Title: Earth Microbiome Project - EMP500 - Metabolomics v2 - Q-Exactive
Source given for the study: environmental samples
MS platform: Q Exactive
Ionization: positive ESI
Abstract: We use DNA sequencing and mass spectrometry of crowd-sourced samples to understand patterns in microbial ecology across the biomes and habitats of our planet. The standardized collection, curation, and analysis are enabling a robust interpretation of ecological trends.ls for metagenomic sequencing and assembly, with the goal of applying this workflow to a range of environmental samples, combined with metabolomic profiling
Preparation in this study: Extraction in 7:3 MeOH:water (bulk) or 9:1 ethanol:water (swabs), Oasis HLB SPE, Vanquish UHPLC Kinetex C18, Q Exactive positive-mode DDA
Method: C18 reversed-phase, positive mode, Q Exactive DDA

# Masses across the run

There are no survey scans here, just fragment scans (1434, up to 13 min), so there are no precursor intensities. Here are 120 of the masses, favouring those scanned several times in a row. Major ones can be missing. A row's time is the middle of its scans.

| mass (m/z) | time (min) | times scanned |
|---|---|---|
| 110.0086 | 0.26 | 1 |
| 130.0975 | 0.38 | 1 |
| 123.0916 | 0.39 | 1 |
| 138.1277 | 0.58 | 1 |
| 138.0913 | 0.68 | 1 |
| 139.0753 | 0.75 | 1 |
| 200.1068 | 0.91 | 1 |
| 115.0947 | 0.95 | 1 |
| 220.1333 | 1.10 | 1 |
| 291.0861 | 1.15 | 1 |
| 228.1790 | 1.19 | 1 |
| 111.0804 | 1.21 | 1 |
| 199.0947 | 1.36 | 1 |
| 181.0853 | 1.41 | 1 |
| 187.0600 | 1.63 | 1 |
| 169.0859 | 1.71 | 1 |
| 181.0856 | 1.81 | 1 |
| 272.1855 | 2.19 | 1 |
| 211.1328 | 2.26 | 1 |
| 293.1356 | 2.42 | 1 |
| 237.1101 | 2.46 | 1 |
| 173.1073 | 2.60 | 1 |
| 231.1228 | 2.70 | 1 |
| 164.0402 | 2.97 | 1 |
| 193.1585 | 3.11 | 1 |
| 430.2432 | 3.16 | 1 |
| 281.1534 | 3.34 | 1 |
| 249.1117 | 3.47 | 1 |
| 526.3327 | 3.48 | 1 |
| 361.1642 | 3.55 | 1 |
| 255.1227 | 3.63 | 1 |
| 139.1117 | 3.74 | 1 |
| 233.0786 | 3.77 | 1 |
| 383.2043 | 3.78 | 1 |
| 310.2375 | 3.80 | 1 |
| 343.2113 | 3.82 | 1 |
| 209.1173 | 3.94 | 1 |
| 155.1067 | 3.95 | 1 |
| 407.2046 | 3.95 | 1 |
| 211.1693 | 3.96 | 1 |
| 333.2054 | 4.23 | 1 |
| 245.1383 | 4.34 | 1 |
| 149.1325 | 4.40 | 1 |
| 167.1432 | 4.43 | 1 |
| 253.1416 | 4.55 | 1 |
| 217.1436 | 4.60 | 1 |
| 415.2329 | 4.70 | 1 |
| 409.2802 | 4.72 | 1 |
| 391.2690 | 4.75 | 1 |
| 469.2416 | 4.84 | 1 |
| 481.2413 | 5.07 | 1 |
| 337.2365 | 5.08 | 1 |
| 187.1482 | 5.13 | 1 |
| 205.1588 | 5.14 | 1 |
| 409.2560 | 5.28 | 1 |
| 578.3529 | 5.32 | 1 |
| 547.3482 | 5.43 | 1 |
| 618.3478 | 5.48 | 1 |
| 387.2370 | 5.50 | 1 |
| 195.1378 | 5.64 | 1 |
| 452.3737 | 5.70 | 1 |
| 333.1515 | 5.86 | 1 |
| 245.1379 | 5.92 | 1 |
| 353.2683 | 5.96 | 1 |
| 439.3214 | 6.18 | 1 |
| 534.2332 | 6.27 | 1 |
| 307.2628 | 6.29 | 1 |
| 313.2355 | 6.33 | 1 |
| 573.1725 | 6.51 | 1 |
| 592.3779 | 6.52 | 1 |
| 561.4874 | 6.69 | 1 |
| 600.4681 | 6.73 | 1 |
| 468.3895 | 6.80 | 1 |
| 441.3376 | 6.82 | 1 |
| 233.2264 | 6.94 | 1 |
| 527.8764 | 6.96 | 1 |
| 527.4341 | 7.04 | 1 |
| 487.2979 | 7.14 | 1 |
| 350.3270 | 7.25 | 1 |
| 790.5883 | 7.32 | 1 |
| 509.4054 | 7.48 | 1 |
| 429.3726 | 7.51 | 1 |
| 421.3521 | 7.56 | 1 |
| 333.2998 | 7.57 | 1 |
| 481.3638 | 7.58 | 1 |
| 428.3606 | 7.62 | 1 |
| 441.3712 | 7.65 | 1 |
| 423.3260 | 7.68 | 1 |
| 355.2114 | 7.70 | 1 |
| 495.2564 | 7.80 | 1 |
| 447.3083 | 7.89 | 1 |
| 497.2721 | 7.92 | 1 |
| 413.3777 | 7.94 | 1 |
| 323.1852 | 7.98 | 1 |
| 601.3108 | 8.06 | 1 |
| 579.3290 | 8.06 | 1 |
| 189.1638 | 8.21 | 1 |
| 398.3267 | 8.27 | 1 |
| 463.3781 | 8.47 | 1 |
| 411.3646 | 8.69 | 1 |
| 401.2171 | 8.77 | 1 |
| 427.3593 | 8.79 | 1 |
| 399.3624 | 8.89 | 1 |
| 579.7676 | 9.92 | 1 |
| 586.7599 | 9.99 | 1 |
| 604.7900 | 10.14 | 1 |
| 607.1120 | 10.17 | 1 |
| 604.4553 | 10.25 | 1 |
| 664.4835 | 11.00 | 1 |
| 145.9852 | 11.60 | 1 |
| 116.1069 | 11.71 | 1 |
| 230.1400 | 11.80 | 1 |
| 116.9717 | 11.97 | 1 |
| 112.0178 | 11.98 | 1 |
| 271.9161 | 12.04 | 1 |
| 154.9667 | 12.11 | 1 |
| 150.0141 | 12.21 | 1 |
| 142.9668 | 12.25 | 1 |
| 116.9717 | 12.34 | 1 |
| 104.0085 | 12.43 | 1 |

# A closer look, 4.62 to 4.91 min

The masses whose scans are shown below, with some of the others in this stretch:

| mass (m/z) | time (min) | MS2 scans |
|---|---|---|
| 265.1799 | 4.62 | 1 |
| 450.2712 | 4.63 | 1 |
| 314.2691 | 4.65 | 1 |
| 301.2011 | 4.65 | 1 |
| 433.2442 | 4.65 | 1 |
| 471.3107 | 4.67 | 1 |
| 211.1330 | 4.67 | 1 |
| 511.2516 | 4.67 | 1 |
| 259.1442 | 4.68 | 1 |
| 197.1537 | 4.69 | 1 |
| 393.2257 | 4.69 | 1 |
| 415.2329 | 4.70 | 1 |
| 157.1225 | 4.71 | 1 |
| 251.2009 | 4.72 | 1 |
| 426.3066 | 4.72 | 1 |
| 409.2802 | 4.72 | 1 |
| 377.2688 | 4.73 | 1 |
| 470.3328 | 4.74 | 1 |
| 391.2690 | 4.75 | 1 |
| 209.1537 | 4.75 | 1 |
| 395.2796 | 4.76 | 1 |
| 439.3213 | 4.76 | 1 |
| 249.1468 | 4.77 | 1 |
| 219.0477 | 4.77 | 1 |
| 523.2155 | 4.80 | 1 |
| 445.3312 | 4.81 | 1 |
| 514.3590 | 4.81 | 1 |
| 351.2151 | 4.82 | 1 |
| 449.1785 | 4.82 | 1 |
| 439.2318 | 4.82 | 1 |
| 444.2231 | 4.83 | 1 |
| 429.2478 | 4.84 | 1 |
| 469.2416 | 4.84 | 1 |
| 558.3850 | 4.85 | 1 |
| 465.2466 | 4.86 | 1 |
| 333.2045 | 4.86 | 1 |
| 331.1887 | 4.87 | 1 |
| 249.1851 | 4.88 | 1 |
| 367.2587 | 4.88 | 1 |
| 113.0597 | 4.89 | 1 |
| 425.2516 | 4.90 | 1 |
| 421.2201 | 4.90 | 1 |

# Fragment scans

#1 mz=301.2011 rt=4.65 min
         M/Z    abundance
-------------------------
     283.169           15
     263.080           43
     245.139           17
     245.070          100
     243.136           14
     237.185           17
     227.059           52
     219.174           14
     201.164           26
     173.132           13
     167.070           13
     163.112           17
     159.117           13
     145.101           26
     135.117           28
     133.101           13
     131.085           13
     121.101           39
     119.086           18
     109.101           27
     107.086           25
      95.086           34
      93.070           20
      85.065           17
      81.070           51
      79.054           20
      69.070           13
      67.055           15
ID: The ion is C16H29O5+. This ion alone may not settle the call.
Fragment ions: 245.139 = C12H21O5+ (C4H8 lost); 237.185 = C15H25O2+ (CH2O2 + H2O lost); 219.174 = C15H23O+; 201.164 = C15H21+; 173.132 = C13H17+; 163.112 = C11H15O+; 159.117 = C12H15+; 145.101 = C11H13+; 135.117 = C10H15+; 133.101 = C10H13+; 131.085 = C10H11+; 119.086 = C9H11+; 109.101 = C8H13+; 107.086 = C8H11+; 95.086 = C7H11+; 93.070 = C7H9+; 85.065 = C5H9O+; 81.070 = C6H9+; 79.054 = C6H7+; 69.070 = C5H9+; 67.055 = C5H7+

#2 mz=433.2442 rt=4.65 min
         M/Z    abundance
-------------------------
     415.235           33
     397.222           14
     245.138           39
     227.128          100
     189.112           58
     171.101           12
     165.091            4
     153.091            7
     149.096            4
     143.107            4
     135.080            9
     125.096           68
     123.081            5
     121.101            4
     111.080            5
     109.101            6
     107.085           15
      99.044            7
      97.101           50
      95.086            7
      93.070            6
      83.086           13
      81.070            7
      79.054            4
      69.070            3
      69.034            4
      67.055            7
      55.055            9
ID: Probably not a sample metabolite as such: magnesium adduct ion, MgC18H39N3O5S+.

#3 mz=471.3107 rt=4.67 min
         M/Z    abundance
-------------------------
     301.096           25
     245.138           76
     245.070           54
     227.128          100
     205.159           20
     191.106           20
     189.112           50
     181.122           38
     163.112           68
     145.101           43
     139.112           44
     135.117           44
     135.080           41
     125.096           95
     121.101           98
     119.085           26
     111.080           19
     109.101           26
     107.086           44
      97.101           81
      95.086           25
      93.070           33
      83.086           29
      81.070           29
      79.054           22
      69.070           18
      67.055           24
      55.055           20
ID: The ion is C29H43O5+. A better scan would help confirm this.
Fragment ions: 245.138 = C12H21O5+; 227.128 = C12H19O4+; 205.159 = C14H21O+; 191.106 = C12H15O2+; 189.112 = C9H17O4+; 181.122 = C11H17O2+; 163.112 = C11H15O+; 145.101 = C11H13+; 139.112 = C9H15O+; 135.117 = C10H15+; 135.080 = C9H11O+; 125.096 = C8H13O+; 119.085 = C9H11+; 111.080 = C7H11O+; 109.101 = C8H13+; 107.086 = C8H11+; 97.101 = C7H13+; 95.086 = C7H11+; 93.070 = C7H9+; 83.086 = C6H11+; 81.070 = C6H9+; 79.054 = C6H7+; 69.070 = C5H9+; 67.055 = C5H7+; 55.055 = C4H7+

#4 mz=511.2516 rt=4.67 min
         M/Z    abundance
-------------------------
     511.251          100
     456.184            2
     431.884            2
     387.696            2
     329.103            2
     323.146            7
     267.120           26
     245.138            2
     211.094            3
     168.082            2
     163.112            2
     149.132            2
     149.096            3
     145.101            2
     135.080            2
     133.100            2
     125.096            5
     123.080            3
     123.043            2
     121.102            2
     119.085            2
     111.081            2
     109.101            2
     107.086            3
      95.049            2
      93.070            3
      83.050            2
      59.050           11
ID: Ion formula probably C24H40NaO10+.
Fragment ions: 511.251 = C24H40NaO10+ (precursor); 323.146 = C15H24NaO6+; 267.120 = C12H20NaO5+; 245.138 = C12H21O5+; 211.094 = C9H16NaO4+; 163.112 = C11H15O+; 149.132 = C11H17+; 149.096 = C10H13O+; 145.101 = C11H13+; 135.080 = C9H11O+; 133.100 = C10H13+; 125.096 = C8H13O+; 123.080 = C8H11O+; 119.085 = C9H11+; 111.081 = C7H11O+; 109.101 = C8H13+; 107.086 = C8H11+; 95.049 = C6H7O+; 93.070 = C7H9+; 83.050 = C5H7O+; 59.050 = C3H7O+

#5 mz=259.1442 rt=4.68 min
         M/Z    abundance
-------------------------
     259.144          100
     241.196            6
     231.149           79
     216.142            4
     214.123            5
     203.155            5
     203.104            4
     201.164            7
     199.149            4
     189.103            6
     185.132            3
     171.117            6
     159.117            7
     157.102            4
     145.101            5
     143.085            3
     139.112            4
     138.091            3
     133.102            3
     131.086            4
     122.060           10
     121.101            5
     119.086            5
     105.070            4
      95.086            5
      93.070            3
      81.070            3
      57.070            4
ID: Ion C15H19N2O2+, likely [M+H]+ of C15H18N2O2; structure open.
Fragment ions: 259.144 = C15H19N2O2+ (precursor); 231.149 = C14H19N2O+ (CO lost); 214.123 = C14H16NO+ (CH3NO lost); 189.103 = C11H13N2O+ (C4H6O lost); 185.132 = C14H17+ (CH2N2O2 lost); 171.117 = C13H15+ (C2H4N2O2 lost); 159.117 = C12H15+; 157.102 = C12H13+; 145.101 = C11H13+; 143.085 = C11H11+; 139.112 = C9H15O+; 138.091 = C8H12NO+; 131.086 = C10H11+; 122.060 = C7H8NO+; 119.086 = C9H11+; 105.070 = C8H9+; 95.086 = C7H11+; 81.070 = C6H9+; 57.070 = C4H9+

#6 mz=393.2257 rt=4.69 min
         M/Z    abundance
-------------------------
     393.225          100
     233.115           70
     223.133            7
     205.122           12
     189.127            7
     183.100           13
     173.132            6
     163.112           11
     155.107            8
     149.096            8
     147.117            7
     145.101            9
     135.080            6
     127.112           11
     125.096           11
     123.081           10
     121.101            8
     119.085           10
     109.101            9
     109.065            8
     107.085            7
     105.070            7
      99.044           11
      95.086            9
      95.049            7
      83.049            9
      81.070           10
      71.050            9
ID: Ion C20H34NaO6+, likely [M+Na]+ of C20H34O6; structure open.
Fragment ions: 393.225 = C20H34NaO6+ (precursor); 233.115 = C12H18NaO3+; 223.133 = C13H19O3+; 205.122 = C13H17O2+; 189.127 = C13H17O+; 173.132 = C13H17+; 163.112 = C11H15O+; 155.107 = C9H15O2+; 149.096 = C10H13O+; 147.117 = C11H15+; 145.101 = C11H13+; 135.080 = C9H11O+; 127.112 = C8H15O+; 125.096 = C8H13O+; 123.081 = C8H11O+; 119.085 = C9H11+; 109.101 = C8H13+; 109.065 = C7H9O+; 107.085 = C8H11+; 105.070 = C8H9+; 99.044 = C5H7O2+; 95.086 = C7H11+; 95.049 = C6H7O+; 83.049 = C5H7O+; 81.070 = C6H9+; 71.050 = C4H7O+

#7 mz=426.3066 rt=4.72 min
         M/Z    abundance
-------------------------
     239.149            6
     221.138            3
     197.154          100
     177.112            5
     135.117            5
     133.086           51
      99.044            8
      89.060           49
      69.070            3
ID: Ion C20H44NO8+, likely [M+NH4]+ of C20H40O8; structure open. Class: Fatty Acyls.
Fragment ions: 239.149 = C10H23O6+; 197.154 = C12H21O2+; 177.112 = C8H17O4+; 135.117 = C10H15+; 133.086 = C6H13O3+; 99.044 = C5H7O2+; 89.060 = C4H9O2+

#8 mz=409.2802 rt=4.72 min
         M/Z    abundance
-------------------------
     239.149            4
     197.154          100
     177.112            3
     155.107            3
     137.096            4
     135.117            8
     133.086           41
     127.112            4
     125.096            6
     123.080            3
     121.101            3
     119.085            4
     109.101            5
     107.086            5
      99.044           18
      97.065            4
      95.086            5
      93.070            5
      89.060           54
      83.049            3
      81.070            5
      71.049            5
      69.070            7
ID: Elutes with scan 7, and together they fit one molecule, C20H40O8, as [M+NH4]+ there and [M+H]+ here. The ion is then C20H41O8+.
Fragment ions: 197.154 = C12H21O2+; 135.117 = C10H15+; 133.086 = C6H13O3+; 125.096 = C8H13O+; 119.085 = C9H11+; 109.101 = C8H13+; 107.086 = C8H11+; 99.044 = C5H7O2+; 97.065 = C6H9O+; 95.086 = C7H11+; 93.070 = C7H9+; 89.060 = C4H9O2+; 81.070 = C6H9+; 71.049 = C4H7O+; 69.070 = C5H9+

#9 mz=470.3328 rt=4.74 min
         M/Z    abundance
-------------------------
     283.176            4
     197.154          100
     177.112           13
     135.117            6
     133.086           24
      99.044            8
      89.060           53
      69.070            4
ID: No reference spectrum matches. Tentative formulas, best first: C22H48NO9+ 0.67. If right, neutral C22H44O9, [M+NH4]+. Assuming C22H48NO9+: assigned ions: 197.154 C12H21O2+, 177.112 C8H17O4+, 135.117 C10H15+, 133.086 C6H13O3+, 99.044 C5H7O2+, 89.060 C4H9O2+.

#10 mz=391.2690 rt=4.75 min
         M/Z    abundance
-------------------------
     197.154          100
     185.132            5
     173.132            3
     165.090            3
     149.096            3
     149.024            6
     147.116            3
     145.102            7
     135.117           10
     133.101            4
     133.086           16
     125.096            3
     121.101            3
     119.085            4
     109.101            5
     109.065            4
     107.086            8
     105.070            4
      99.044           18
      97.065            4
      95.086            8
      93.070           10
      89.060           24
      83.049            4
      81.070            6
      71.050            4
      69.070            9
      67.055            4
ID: Appears at about the same time as scan 7, and the two masses fit one molecule, C20H40O8, as [M+NH4]+ there and [M+H-H2O]+ here. So this ion is probably C20H39O7+.
Fragment ions: 197.154 = C12H21O2+; 185.132 = C14H17+; 149.024 = C8H5O3+; 145.102 = C11H13+; 135.117 = C10H15+; 133.086 = C6H13O3+; 119.085 = C9H11+; 109.101 = C8H13+; 107.086 = C8H11+; 99.044 = C5H7O2+; 97.065 = C6H9O+; 95.086 = C7H11+; 93.070 = C7H9+; 89.060 = C4H9O2+; 81.070 = C6H9+; 69.070 = C5H9+

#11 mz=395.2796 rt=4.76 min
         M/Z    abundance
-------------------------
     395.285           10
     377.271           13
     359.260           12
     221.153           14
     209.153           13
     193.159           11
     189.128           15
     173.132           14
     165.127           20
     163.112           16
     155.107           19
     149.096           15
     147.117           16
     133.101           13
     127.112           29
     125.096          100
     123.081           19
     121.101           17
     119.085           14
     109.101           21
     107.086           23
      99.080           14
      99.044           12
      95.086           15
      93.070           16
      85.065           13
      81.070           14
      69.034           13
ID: The ion is C23H39O5+. A better scan would help confirm this.
Fragment ions: 221.153 = C14H21O2+; 209.153 = C13H21O2+; 193.159 = C13H21O+; 189.128 = C13H17O+; 173.132 = C13H17+; 165.127 = C11H17O+; 163.112 = C11H15O+; 155.107 = C9H15O2+; 149.096 = C10H13O+; 147.117 = C11H15+; 133.101 = C10H13+; 127.112 = C8H15O+; 125.096 = C8H13O+; 123.081 = C8H11O+; 119.085 = C9H11+; 109.101 = C8H13+; 107.086 = C8H11+; 99.080 = C6H11O+; 99.044 = C5H7O2+; 95.086 = C7H11+; 93.070 = C7H9+; 85.065 = C5H9O+; 81.070 = C6H9+; 69.034 = C4H5O+

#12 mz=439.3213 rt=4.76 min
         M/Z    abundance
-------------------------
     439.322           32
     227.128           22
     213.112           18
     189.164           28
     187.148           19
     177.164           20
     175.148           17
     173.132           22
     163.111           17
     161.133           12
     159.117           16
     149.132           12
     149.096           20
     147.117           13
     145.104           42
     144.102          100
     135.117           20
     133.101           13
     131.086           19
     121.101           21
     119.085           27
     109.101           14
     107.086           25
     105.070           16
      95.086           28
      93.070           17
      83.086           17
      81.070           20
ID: The ion is C29H43O3+.
Fragment ions: 439.322 = C29H43O3+ (precursor); 189.164 = C14H21+; 187.148 = C14H19+; 177.164 = C13H21+; 175.148 = C13H19+; 173.132 = C13H17+; 163.111 = C11H15O+; 161.133 = C12H17+; 159.117 = C12H15+; 149.132 = C11H17+; 149.096 = C10H13O+; 147.117 = C11H15+; 135.117 = C10H15+; 133.101 = C10H13+; 131.086 = C10H11+; 119.085 = C9H11+; 109.101 = C8H13+; 107.086 = C8H11+; 105.070 = C8H9+; 95.086 = C7H11+; 93.070 = C7H9+; 83.086 = C6H11+; 81.070 = C6H9+

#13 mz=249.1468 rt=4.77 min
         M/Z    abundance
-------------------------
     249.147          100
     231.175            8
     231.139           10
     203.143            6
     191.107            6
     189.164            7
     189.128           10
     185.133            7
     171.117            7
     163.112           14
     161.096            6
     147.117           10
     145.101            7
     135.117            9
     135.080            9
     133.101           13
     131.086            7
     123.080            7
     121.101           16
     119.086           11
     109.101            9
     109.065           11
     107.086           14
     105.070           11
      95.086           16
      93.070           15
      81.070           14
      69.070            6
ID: Ion formula probably C13H22NaO3+. This ion alone may not settle the call.
Fragment ions: 249.147 = C13H22NaO3+ (precursor); 189.128 = C13H17O+; 171.117 = C13H15+; 163.112 = C11H15O+; 161.096 = C11H13O+; 147.117 = C11H15+; 145.101 = C11H13+; 135.117 = C10H15+; 135.080 = C9H11O+; 133.101 = C10H13+; 131.086 = C10H11+; 123.080 = C8H11O+; 119.086 = C9H11+; 109.101 = C8H13+; 109.065 = C7H9O+; 107.086 = C8H11+; 105.070 = C8H9+; 95.086 = C7H11+; 93.070 = C7H9+; 81.070 = C6H9+; 69.070 = C5H9+

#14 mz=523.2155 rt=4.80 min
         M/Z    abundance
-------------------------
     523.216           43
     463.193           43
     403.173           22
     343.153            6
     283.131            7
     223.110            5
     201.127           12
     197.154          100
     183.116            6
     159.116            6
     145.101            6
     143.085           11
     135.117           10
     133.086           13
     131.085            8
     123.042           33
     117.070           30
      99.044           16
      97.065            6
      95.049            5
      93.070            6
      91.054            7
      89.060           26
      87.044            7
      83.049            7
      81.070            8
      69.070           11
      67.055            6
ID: Ion C24H36NaO11+, likely [M+Na]+ of C24H36O11; structure open. A better scan would help confirm this.
Fragment ions: 523.216 = C24H36NaO11+ (precursor); 463.193 = C22H32NaO9+ (C2H4O2 lost); 403.173 = C20H28NaO7+; 343.153 = C18H24NaO5+; 283.131 = C16H20NaO3+; 223.110 = C14H16NaO+; 201.127 = C14H17O+; 197.154 = C12H21O2+; 183.116 = C14H15+; 159.116 = C12H15+; 145.101 = C11H13+; 143.085 = C11H11+; 135.117 = C10H15+; 133.086 = C6H13O3+; 131.085 = C10H11+; 123.042 = C5H8NaO2+; 117.070 = C9H9+; 99.044 = C5H7O2+; 97.065 = C6H9O+; 95.049 = C6H7O+; 93.070 = C7H9+; 91.054 = C7H7+; 89.060 = C4H9O2+; 87.044 = C4H7O2+; 83.049 = C5H7O+; 81.070 = C6H9+; 69.070 = C5H9+; 67.055 = C5H7+

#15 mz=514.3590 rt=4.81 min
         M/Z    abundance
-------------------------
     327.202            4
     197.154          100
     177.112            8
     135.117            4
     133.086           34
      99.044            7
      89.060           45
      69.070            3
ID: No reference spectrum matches. Tentative formulas, best first: C24H52NO10+ 0.49. Small ions: 133.086 C6H13O3+, 99.044 C5H7O2+, 89.060 C4H9O2+. Commonly read as 133.086 (polyethylene glycol unit), 89.060 (polyethylene glycol unit), though other structures fit.

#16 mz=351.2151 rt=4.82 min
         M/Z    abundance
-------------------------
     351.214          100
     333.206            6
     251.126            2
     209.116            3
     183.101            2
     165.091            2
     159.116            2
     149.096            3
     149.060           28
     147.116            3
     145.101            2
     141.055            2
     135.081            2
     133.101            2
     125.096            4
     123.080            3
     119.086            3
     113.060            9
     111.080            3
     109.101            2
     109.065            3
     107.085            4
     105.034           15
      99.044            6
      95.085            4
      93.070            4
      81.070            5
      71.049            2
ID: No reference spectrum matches. Tentative formulas, best first: C18H32NaO5+ 0.10. Small ions: 165.091 C10H13O2+, 159.116 C12H15+, 149.096 C10H13O+, 147.116 C11H15+, 145.101 C11H13+, 141.055 C7H9O3+, 135.081 C9H11O+, 133.101 C10H13+, 125.096 C8H13O+, 123.080 C8H11O+, 119.086 C9H11+, 113.060 C6H9O2+, 111.080 C7H11O+, 109.101 C8H13+, 109.065 C7H9O+, 107.085 C8H11+, 99.044 C5H7O2+, 95.085 C7H11+, 93.070 C7H9+, 81.070 C6H9+, 71.049 C4H7O+.

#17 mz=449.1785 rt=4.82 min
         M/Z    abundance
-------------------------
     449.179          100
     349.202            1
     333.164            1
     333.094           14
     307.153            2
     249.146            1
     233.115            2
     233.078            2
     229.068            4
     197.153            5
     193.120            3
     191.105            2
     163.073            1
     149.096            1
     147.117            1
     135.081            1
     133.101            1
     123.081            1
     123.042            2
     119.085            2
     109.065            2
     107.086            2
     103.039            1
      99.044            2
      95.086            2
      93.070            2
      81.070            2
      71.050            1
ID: Ion C21H30NaO9+, likely [M+Na]+ of C21H30O9; structure open.
Fragment ions: 449.179 = C21H30NaO9+ (precursor); 333.094 = C15H18NaO7+; 249.146 = C13H22NaO3+; 233.115 = C12H18NaO3+; 233.078 = C11H14NaO4+; 229.068 = C8H14NaO6+; 197.153 = C12H21O2+; 193.120 = C10H18NaO2+; 191.105 = C10H16NaO2+; 163.073 = C8H12NaO2+; 149.096 = C10H13O+; 147.117 = C11H15+; 135.081 = C9H11O+; 133.101 = C10H13+; 123.081 = C8H11O+; 123.042 = C5H8NaO2+; 119.085 = C9H11+; 109.065 = C7H9O+; 107.086 = C8H11+; 103.039 = C4H7O3+; 99.044 = C5H7O2+; 95.086 = C7H11+; 93.070 = C7H9+; 81.070 = C6H9+; 71.050 = C4H7O+

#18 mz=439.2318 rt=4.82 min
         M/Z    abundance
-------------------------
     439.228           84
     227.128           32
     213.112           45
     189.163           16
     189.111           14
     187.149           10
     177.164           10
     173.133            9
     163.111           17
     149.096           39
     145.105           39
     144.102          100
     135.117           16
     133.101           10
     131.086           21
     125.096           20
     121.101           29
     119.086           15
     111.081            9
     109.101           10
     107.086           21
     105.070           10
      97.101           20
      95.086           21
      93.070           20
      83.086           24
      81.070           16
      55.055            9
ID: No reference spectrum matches. Formula: undetermined. Small ions: 173.133 C13H17+, 163.111 C11H15O+, 149.096 C10H13O+, 144.102 C7H14NO2+, 135.117 C10H15+, 133.101 C10H13+, 131.086 C10H11+, 125.096 C8H13O+, 119.086 C9H11+, 111.081 C7H11O+, 109.101 C8H13+, 107.086 C8H11+, 105.070 C8H9+, 97.101 C7H13+, 95.086 C7H11+, 93.070 C7H9+, 83.086 C6H11+, 81.070 C6H9+, 55.055 C4H7+.

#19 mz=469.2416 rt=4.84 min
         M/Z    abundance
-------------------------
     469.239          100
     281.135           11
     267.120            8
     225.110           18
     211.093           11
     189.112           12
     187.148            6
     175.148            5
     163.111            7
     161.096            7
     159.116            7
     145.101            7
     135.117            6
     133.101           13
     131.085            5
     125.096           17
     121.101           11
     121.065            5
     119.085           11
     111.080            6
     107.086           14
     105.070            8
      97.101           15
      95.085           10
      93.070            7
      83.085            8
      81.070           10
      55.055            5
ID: Ion formula probably C22H38NaO9+.
Fragment ions: 469.239 = C22H38NaO9+ (precursor); 281.135 = C13H22NaO5+; 267.120 = C12H20NaO5+; 225.110 = C10H18NaO4+; 211.093 = C9H16NaO4+; 189.112 = C9H17O4+; 187.148 = C14H19+; 175.148 = C13H19+; 163.111 = C11H15O+; 161.096 = C11H13O+; 159.116 = C12H15+; 145.101 = C11H13+; 135.117 = C10H15+; 133.101 = C10H13+; 131.085 = C10H11+; 125.096 = C8H13O+; 121.065 = C8H9O+; 119.085 = C9H11+; 111.080 = C7H11O+; 107.086 = C8H11+; 105.070 = C8H9+; 97.101 = C7H13+; 95.085 = C7H11+; 93.070 = C7H9+; 83.085 = C6H11+; 81.070 = C6H9+; 55.055 = C4H7+

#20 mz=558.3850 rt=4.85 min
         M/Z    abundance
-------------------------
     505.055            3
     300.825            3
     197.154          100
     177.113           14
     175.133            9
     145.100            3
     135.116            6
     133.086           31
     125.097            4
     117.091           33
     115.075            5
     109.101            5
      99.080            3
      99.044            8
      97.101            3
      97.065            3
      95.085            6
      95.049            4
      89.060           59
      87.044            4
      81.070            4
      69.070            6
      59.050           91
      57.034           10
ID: Ion formula probably C26H56NO11+.
Fragment ions: 197.154 = C12H21O2+; 177.113 = C8H17O4+; 175.133 = C9H19O3+; 135.116 = C10H15+; 133.086 = C6H13O3+; 117.091 = C6H13O2+; 115.075 = C6H11O2+; 109.101 = C8H13+; 99.044 = C5H7O2+; 95.085 = C7H11+; 95.049 = C6H7O+; 89.060 = C4H9O2+; 87.044 = C4H7O2+; 69.070 = C5H9+; 59.050 = C3H7O+; 57.034 = C3H5O+
Possible structures for C26H52O11 [M+NH4]+ (probability): 39% CCCCCCCCOCCOCCOCCOCCOCCOCCOCCOCCOCC(=O)O; 61% something else

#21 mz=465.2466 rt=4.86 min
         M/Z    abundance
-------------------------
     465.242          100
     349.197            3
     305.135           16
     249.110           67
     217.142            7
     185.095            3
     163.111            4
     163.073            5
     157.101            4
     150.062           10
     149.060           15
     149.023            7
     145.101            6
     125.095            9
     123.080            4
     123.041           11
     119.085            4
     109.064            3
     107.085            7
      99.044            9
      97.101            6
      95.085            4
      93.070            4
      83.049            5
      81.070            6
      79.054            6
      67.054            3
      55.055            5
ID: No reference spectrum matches. Formula: undetermined. Small ions: 157.101 C12H13+, 145.101 C11H13+, 123.080 C8H11O+, 119.085 C9H11+, 107.085 C8H11+, 99.044 C5H7O2+, 97.101 C7H13+, 95.085 C7H11+, 93.070 C7H9+, 83.049 C5H7O+, 81.070 C6H9+, 79.054 C6H7+, 67.054 C5H7+, 55.055 C4H7+.

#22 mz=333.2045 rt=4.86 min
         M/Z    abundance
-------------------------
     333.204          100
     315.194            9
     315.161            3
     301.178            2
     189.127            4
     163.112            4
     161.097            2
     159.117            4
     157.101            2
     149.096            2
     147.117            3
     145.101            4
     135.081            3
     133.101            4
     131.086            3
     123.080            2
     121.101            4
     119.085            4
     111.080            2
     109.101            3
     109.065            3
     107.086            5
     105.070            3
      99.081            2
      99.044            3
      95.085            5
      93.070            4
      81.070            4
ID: Ion formula probably C18H30NaO4+. A better scan would help confirm this.
Fragment ions: 333.204 = C18H30NaO4+ (precursor); 301.178 = C17H26NaO3+ (CH4O lost); 189.127 = C13H17O+; 163.112 = C11H15O+; 159.117 = C12H15+; 157.101 = C12H13+; 149.096 = C10H13O+; 147.117 = C11H15+; 145.101 = C11H13+; 135.081 = C9H11O+; 133.101 = C10H13+; 131.086 = C10H11+; 123.080 = C8H11O+; 119.085 = C9H11+; 111.080 = C7H11O+; 109.101 = C8H13+; 109.065 = C7H9O+; 107.086 = C8H11+; 105.070 = C8H9+; 99.081 = C6H11O+; 99.044 = C5H7O2+; 95.085 = C7H11+; 93.070 = C7H9+; 81.070 = C6H9+

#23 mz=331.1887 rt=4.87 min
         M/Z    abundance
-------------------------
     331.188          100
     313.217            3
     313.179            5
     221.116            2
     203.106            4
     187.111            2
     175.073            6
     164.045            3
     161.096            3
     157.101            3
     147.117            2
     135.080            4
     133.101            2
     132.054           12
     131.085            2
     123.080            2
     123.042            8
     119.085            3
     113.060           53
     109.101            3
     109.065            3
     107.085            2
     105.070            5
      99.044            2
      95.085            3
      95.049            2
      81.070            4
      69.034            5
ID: Ion formula probably C18H28NaO4+. A better scan would help confirm this.
Fragment ions: 331.188 = C18H28NaO4+ (precursor); 203.106 = C13H15O2+; 187.111 = C13H15O+; 175.073 = C9H12NaO2+; 161.096 = C11H13O+; 157.101 = C12H13+; 147.117 = C11H15+; 135.080 = C9H11O+; 133.101 = C10H13+; 131.085 = C10H11+; 123.042 = C5H8NaO2+; 119.085 = C9H11+; 113.060 = C6H9O2+; 109.101 = C8H13+; 109.065 = C7H9O+; 105.070 = C8H9+; 95.085 = C7H11+; 81.070 = C6H9+; 69.034 = C4H5O+

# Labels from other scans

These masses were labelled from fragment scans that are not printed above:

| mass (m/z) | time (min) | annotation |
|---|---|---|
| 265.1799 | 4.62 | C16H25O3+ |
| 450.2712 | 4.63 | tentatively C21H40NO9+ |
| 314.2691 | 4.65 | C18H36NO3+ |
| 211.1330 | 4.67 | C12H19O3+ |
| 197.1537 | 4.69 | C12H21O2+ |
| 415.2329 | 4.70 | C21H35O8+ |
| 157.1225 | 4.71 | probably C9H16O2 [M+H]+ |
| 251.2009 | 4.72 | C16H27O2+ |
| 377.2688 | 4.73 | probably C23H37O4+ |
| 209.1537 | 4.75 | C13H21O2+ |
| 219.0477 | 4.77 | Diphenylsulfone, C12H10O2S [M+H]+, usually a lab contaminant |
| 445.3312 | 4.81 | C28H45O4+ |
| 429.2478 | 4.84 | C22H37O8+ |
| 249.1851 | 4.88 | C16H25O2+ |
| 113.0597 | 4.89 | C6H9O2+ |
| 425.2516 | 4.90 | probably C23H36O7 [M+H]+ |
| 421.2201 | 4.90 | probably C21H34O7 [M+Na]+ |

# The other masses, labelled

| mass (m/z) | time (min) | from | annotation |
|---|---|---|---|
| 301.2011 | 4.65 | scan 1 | probably C16H29O5+ |
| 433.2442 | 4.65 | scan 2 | probably a magnesium adduct ion |
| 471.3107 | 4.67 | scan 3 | probably C29H43O5+ |
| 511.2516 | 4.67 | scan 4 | tentatively C24H40NaO10+ |
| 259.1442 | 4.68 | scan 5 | probably C15H18N2O2 [M+H]+ |
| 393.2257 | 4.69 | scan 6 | probably C20H34O6 [M+Na]+ |
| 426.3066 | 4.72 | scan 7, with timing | probably [M+NH4]+ of the molecule that gives 409.2802 (C20H40O8) |
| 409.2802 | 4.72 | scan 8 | probably C20H40O8 [M+H]+ |
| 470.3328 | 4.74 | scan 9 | no label |
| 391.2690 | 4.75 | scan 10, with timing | probably [M+H-H2O]+ of the molecule that gives 409.2802 (C20H40O8) |
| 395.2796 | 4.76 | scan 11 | probably C23H39O5+ |
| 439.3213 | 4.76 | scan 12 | C29H43O3+ |
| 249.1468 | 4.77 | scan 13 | tentatively C13H22NaO3+ |
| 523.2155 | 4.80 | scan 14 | probably C24H36O11 [M+Na]+ |
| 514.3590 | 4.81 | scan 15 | no label |
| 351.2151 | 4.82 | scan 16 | no label |
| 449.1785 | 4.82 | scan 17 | probably C21H30O9 [M+Na]+ |
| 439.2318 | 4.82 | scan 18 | no label |
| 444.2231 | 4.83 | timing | probably [M+NH4]+ of the molecule that gives 449.1785 (C21H30O9) |
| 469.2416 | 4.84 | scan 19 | tentatively C22H38NaO9+ |
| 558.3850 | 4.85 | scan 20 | tentatively C26H56NO11+ |
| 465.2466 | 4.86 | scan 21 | no label |
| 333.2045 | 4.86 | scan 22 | tentatively C18H30NaO4+ |
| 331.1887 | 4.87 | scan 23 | tentatively C18H28NaO4+ |
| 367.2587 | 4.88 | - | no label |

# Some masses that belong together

- At 4.72 min, 3 masses probably come from one molecule, C20H40O8: 409.2802 [M+H]+, 426.3066 [M+NH4]+ and 391.2690 [M+H-H2O]+.
- At 4.82 min, 2 masses probably come from one molecule, C21H30O9: 449.1785 [M+Na]+ and 444.2231 [M+NH4]+.